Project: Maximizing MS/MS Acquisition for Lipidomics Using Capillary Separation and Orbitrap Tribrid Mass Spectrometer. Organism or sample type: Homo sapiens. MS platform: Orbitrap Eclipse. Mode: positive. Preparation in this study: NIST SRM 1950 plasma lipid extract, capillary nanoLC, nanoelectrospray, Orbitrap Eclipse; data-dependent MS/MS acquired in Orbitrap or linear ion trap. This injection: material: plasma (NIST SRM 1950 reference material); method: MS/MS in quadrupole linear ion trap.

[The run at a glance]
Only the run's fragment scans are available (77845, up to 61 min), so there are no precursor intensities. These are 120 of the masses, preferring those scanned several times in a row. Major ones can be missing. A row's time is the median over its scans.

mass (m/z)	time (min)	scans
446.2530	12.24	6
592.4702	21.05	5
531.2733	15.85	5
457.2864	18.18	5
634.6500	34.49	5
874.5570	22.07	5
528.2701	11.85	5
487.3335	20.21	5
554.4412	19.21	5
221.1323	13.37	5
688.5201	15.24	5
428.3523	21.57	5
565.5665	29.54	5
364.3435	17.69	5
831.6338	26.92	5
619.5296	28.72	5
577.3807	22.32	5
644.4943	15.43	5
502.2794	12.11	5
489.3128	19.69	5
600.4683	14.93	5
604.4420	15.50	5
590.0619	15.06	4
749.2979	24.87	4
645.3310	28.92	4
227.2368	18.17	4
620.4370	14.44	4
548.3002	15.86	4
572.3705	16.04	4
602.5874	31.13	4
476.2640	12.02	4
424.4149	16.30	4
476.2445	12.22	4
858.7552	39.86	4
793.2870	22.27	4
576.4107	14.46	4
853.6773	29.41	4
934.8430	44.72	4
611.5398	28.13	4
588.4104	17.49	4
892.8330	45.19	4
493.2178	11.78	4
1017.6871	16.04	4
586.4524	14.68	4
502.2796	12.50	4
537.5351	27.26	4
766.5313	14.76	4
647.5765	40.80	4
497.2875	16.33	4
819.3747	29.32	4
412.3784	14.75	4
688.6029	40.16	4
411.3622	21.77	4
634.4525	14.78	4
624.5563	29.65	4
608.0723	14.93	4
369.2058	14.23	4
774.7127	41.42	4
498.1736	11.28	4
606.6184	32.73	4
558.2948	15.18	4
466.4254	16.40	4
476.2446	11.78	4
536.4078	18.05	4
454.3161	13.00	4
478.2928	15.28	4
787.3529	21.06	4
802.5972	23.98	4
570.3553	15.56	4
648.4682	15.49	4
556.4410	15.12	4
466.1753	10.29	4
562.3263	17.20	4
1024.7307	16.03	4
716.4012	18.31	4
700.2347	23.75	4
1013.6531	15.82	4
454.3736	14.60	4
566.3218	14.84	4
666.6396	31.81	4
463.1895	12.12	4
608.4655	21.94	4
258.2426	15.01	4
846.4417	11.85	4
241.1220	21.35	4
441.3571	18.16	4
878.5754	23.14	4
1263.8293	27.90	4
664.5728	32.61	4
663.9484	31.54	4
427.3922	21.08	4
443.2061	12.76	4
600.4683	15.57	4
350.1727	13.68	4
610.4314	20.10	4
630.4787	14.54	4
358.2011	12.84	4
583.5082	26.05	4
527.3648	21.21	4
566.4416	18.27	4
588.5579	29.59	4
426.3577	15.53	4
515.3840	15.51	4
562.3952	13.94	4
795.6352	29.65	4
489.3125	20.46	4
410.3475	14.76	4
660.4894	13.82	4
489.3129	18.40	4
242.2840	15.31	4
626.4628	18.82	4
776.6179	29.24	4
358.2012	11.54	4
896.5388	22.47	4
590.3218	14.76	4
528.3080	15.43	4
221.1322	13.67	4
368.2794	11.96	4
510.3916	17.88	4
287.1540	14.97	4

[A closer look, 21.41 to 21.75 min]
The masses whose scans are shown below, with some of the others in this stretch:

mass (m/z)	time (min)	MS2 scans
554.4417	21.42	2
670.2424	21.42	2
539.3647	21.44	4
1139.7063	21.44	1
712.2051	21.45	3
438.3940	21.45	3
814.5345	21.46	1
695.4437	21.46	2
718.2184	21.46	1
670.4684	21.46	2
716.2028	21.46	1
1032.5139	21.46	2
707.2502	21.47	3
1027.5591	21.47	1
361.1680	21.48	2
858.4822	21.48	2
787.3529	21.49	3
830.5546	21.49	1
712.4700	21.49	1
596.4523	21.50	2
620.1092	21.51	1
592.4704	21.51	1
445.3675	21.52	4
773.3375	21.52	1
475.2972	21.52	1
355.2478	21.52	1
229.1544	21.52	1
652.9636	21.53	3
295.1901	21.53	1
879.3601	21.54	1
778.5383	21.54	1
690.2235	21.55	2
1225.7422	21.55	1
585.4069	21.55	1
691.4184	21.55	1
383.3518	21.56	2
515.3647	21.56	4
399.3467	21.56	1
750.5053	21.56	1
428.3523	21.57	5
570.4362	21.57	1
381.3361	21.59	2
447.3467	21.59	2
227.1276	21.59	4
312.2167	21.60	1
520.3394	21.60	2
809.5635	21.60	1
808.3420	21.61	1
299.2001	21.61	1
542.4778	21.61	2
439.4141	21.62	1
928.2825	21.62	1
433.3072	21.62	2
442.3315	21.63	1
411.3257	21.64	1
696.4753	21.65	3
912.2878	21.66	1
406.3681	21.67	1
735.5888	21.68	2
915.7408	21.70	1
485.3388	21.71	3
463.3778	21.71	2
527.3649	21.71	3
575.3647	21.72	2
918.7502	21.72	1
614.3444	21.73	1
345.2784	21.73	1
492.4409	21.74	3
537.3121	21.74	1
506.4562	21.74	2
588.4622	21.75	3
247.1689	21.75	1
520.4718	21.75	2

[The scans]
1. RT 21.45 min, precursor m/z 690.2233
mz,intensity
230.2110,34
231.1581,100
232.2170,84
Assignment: Candidate ion formulas, none certain: C29H40NO18+, score 0.77. If right, neutral C29H36O18, [M+NH4]+. Assuming C29H40NO18+: peaks explained: 231.1581 C12H23O4+, 230.2110 C13H28NO2+.

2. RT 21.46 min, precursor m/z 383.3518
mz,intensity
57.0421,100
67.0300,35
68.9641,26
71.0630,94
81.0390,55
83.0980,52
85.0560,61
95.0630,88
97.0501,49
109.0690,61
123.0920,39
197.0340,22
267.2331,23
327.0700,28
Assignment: No annotation.

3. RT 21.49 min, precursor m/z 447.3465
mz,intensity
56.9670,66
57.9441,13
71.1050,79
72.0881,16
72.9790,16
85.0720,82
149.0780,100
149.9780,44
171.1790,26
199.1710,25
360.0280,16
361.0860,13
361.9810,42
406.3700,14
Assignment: Best ion formula, uncertain: C28H47O4+. Some main peaks are unassigned, so the spectrum may be mixed.

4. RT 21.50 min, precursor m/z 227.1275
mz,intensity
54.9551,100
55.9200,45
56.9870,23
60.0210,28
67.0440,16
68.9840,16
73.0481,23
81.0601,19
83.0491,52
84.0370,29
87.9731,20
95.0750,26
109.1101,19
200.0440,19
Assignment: Best ion formula, uncertain: C12H19O4+. A better scan would help confirm this. Some main peaks are unassigned, so the spectrum may be mixed.

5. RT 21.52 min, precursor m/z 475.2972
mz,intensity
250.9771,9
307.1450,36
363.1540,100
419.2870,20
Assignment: Composition C28H44O4P+; not identified further. A better scan would help confirm this. Some main peaks are unassigned, so the spectrum may be mixed.

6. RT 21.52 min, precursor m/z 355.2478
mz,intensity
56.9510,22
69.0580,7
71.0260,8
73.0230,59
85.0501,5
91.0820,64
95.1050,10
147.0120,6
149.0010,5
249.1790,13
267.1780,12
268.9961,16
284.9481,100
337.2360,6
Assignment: Best ion formula, uncertain: C20H35O5+. Some main peaks are unassigned, so the spectrum may be mixed.

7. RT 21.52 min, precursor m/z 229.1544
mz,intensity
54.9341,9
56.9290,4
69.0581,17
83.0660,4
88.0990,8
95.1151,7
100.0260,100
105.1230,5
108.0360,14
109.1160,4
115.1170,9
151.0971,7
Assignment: Best ion formula, uncertain: C11H21N2O3+.

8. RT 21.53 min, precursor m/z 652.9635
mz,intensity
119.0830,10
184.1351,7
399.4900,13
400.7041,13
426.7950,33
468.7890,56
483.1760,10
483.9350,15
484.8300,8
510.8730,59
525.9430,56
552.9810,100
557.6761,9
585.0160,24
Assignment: Likely inorganic or metal-containing ion.

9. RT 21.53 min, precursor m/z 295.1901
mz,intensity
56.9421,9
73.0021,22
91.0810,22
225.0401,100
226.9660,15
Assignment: Best ion formula, uncertain: C17H27O4+. Another ion of the same compound would help confirm this. Some main peaks are unassigned, so the spectrum may be mixed.

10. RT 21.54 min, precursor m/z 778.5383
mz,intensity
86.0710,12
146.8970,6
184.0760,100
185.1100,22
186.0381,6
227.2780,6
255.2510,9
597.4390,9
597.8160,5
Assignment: Likely the lipid PC 36:6 (C44H76NO8P, [M+H]+).
Peaks:
  184.0760 C12H10NO+

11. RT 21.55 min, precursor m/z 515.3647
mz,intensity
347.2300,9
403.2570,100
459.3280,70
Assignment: Composition C32H52O3P+; not identified further. A better scan would help confirm this. Some main peaks are unassigned, so the spectrum may be mixed.

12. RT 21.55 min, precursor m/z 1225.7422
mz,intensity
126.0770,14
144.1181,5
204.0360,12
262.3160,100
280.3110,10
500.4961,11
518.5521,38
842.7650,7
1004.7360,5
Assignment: Best ion formula, uncertain: C60H109N2O23+. A better scan would help confirm this. Some main peaks are unassigned, so the spectrum may be mixed.

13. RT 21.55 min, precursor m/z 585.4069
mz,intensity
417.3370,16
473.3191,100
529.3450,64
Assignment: Candidate ion formulas, none certain: C35H57N2O3S+, score 0.36.

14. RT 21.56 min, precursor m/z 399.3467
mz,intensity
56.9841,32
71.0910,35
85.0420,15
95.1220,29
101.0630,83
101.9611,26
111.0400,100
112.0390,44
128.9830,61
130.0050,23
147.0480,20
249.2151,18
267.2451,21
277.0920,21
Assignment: Best ion formula, uncertain: C24H47O4+. A better scan would help confirm this. Some main peaks are unassigned, so the spectrum may be mixed.

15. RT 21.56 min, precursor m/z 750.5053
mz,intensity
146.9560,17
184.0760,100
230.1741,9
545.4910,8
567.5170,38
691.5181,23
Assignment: Likely the lipid PC 34:6 (C42H72NO8P, [M+H]+).
Peaks:
  545.4910 C36H65O3+
  230.1741 C12H24NO3+
  184.0760 C12H10NO+

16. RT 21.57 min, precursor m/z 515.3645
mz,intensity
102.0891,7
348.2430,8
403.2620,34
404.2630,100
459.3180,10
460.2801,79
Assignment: Composition C32H52O3P+; not identified further. A better scan would help confirm this. Some main peaks are unassigned, so the spectrum may be mixed.

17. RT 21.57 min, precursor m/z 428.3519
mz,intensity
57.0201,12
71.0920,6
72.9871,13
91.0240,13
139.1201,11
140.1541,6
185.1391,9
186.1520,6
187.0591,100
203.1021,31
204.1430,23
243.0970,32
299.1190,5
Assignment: Composition C28H46NO2+; not identified further. A better scan would help confirm this. Some main peaks are unassigned, so the spectrum may be mixed.

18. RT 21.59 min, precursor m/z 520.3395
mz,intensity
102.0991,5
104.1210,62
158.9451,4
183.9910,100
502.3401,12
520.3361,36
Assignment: Composition C26H51NO7P+; not identified further. Likely class: Glycerophospholipids. A better scan would help confirm this.
Peaks:
  520.3361 precursor
  183.9910 C7H5O4P+•

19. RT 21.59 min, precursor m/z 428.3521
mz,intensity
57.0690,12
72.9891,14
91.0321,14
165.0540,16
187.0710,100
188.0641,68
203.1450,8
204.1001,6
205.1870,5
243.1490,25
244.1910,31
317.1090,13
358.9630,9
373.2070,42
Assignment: Best ion formula, uncertain: C28H46NO2+. Some main peaks are unassigned, so the spectrum may be mixed.

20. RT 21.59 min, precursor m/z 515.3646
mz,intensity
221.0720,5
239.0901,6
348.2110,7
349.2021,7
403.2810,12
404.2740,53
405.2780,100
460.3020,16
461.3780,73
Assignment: Composition C32H52O3P+; not identified further. A better scan would help confirm this. Some main peaks are unassigned, so the spectrum may be mixed.

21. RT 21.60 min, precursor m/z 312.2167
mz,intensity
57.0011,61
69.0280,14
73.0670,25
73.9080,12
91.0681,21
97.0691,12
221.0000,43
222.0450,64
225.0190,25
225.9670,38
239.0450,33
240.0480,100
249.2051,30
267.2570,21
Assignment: Best ion formula, uncertain: C17H30NO4+. Some main peaks are unassigned, so the spectrum may be mixed.

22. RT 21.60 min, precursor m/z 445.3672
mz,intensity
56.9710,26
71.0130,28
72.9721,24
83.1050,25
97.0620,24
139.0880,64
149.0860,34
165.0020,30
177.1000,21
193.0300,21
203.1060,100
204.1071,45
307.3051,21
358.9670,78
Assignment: Best ion formula, uncertain: C29H49O3+. Some main peaks are unassigned, so the spectrum may be mixed.

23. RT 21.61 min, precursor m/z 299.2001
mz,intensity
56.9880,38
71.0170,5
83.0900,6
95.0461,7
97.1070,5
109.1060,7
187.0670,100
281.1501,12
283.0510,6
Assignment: Best ion formula, uncertain: C20H27O2+. A better scan would help confirm this. Some main peaks are unassigned, so the spectrum may be mixed.

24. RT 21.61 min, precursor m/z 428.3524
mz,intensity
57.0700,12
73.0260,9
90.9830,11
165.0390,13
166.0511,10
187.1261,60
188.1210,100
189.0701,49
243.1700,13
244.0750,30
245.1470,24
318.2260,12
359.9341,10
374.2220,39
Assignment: Composition C28H46NO2+; not identified further. A better scan would help confirm this. Some main peaks are unassigned, so the spectrum may be mixed.

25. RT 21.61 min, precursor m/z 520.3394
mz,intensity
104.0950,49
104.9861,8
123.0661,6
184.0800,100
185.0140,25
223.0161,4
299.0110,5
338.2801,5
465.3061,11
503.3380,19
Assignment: Best ion formula, uncertain: C26H51NO7P+. A better scan would help confirm this.

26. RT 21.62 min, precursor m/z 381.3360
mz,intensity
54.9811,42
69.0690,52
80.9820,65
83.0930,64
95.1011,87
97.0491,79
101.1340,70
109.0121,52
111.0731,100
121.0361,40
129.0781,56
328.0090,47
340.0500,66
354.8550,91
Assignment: Unassigned.

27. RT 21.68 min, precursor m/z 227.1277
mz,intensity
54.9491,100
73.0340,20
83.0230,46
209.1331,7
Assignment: Composition C12H19O4+; not identified further. A better scan would help confirm this. Some main peaks are unassigned, so the spectrum may be mixed.

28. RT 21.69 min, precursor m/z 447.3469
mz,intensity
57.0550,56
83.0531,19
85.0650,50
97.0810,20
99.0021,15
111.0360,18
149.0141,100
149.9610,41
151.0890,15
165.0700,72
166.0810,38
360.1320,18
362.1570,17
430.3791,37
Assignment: Best ion formula, uncertain: C28H47O4+. Some main peaks are unassigned, so the spectrum may be mixed.

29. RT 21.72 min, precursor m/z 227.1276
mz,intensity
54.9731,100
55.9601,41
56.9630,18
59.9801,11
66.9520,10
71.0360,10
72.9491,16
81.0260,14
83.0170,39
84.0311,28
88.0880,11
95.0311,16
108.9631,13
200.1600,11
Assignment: Composition C12H19O4+; not identified further. A better scan would help confirm this. Some main peaks are unassigned, so the spectrum may be mixed.

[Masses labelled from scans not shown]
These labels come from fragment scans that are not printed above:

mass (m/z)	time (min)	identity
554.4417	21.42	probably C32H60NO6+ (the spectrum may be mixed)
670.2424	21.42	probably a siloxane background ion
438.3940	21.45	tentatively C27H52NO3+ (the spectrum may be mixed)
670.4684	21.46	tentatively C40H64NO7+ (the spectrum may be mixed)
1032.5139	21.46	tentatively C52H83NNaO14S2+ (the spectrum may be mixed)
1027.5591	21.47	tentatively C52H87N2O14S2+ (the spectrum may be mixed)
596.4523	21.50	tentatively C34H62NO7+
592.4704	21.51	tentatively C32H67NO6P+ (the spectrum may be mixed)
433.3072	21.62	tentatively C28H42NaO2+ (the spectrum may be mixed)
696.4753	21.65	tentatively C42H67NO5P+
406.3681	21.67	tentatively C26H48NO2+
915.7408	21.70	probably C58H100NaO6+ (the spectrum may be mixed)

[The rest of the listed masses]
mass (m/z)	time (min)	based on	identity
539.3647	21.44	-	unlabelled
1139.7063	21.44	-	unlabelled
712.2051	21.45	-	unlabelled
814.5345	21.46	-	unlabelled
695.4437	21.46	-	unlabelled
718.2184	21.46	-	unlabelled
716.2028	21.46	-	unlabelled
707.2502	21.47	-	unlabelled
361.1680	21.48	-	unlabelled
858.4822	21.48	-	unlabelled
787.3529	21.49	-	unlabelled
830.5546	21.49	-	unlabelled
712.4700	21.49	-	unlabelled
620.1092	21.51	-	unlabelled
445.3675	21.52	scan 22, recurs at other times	tentatively C29H49O3+ (the spectrum may be mixed) (perhaps background, or a peak's tail)
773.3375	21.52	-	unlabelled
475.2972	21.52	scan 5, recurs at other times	probably C28H44O4P+ (the spectrum may be mixed) (perhaps background, or a peak's tail)
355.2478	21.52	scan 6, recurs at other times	tentatively C20H35O5+ (the spectrum may be mixed) (perhaps background, or a peak's tail)
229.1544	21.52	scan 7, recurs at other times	tentatively C11H21N2O3+ (perhaps background, or a peak's tail)
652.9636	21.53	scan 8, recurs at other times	probably an inorganic or metal-containing ion (perhaps background, or a peak's tail)
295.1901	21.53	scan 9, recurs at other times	tentatively C17H27O4+ (the spectrum may be mixed) (perhaps background, or a peak's tail)
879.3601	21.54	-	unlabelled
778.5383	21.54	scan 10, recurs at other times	likely PC 36:6, C44H76NO8P [M+H]+ (perhaps background, or a peak's tail)
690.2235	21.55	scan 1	unlabelled
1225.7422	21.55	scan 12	tentatively C60H109N2O23+ (the spectrum may be mixed)
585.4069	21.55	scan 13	unlabelled
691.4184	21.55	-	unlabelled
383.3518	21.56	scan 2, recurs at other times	unlabelled (perhaps background, or a peak's tail)
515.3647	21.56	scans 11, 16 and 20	probably C32H52O3P+ (the spectrum may be mixed)
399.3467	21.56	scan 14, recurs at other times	tentatively C24H47O4+ (the spectrum may be mixed) (perhaps background, or a peak's tail)
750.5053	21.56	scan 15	likely PC 34:6, C42H72NO8P [M+H]+
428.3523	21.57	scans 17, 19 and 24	probably C28H46NO2+ (the spectrum may be mixed)
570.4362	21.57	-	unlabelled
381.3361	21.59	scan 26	unlabelled
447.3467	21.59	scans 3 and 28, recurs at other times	tentatively C28H47O4+ (the spectrum may be mixed) (perhaps background, or a peak's tail)
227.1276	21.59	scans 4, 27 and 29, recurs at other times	tentatively C12H19O4+ (the spectrum may be mixed) (perhaps background, or a peak's tail)
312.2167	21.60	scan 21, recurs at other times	tentatively C17H30NO4+ (the spectrum may be mixed) (perhaps background, or a peak's tail)
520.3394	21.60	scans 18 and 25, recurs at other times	probably C26H51NO7P+ (perhaps background, or a peak's tail)
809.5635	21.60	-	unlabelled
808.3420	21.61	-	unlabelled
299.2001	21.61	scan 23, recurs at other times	tentatively C20H27O2+ (the spectrum may be mixed) (perhaps background, or a peak's tail)
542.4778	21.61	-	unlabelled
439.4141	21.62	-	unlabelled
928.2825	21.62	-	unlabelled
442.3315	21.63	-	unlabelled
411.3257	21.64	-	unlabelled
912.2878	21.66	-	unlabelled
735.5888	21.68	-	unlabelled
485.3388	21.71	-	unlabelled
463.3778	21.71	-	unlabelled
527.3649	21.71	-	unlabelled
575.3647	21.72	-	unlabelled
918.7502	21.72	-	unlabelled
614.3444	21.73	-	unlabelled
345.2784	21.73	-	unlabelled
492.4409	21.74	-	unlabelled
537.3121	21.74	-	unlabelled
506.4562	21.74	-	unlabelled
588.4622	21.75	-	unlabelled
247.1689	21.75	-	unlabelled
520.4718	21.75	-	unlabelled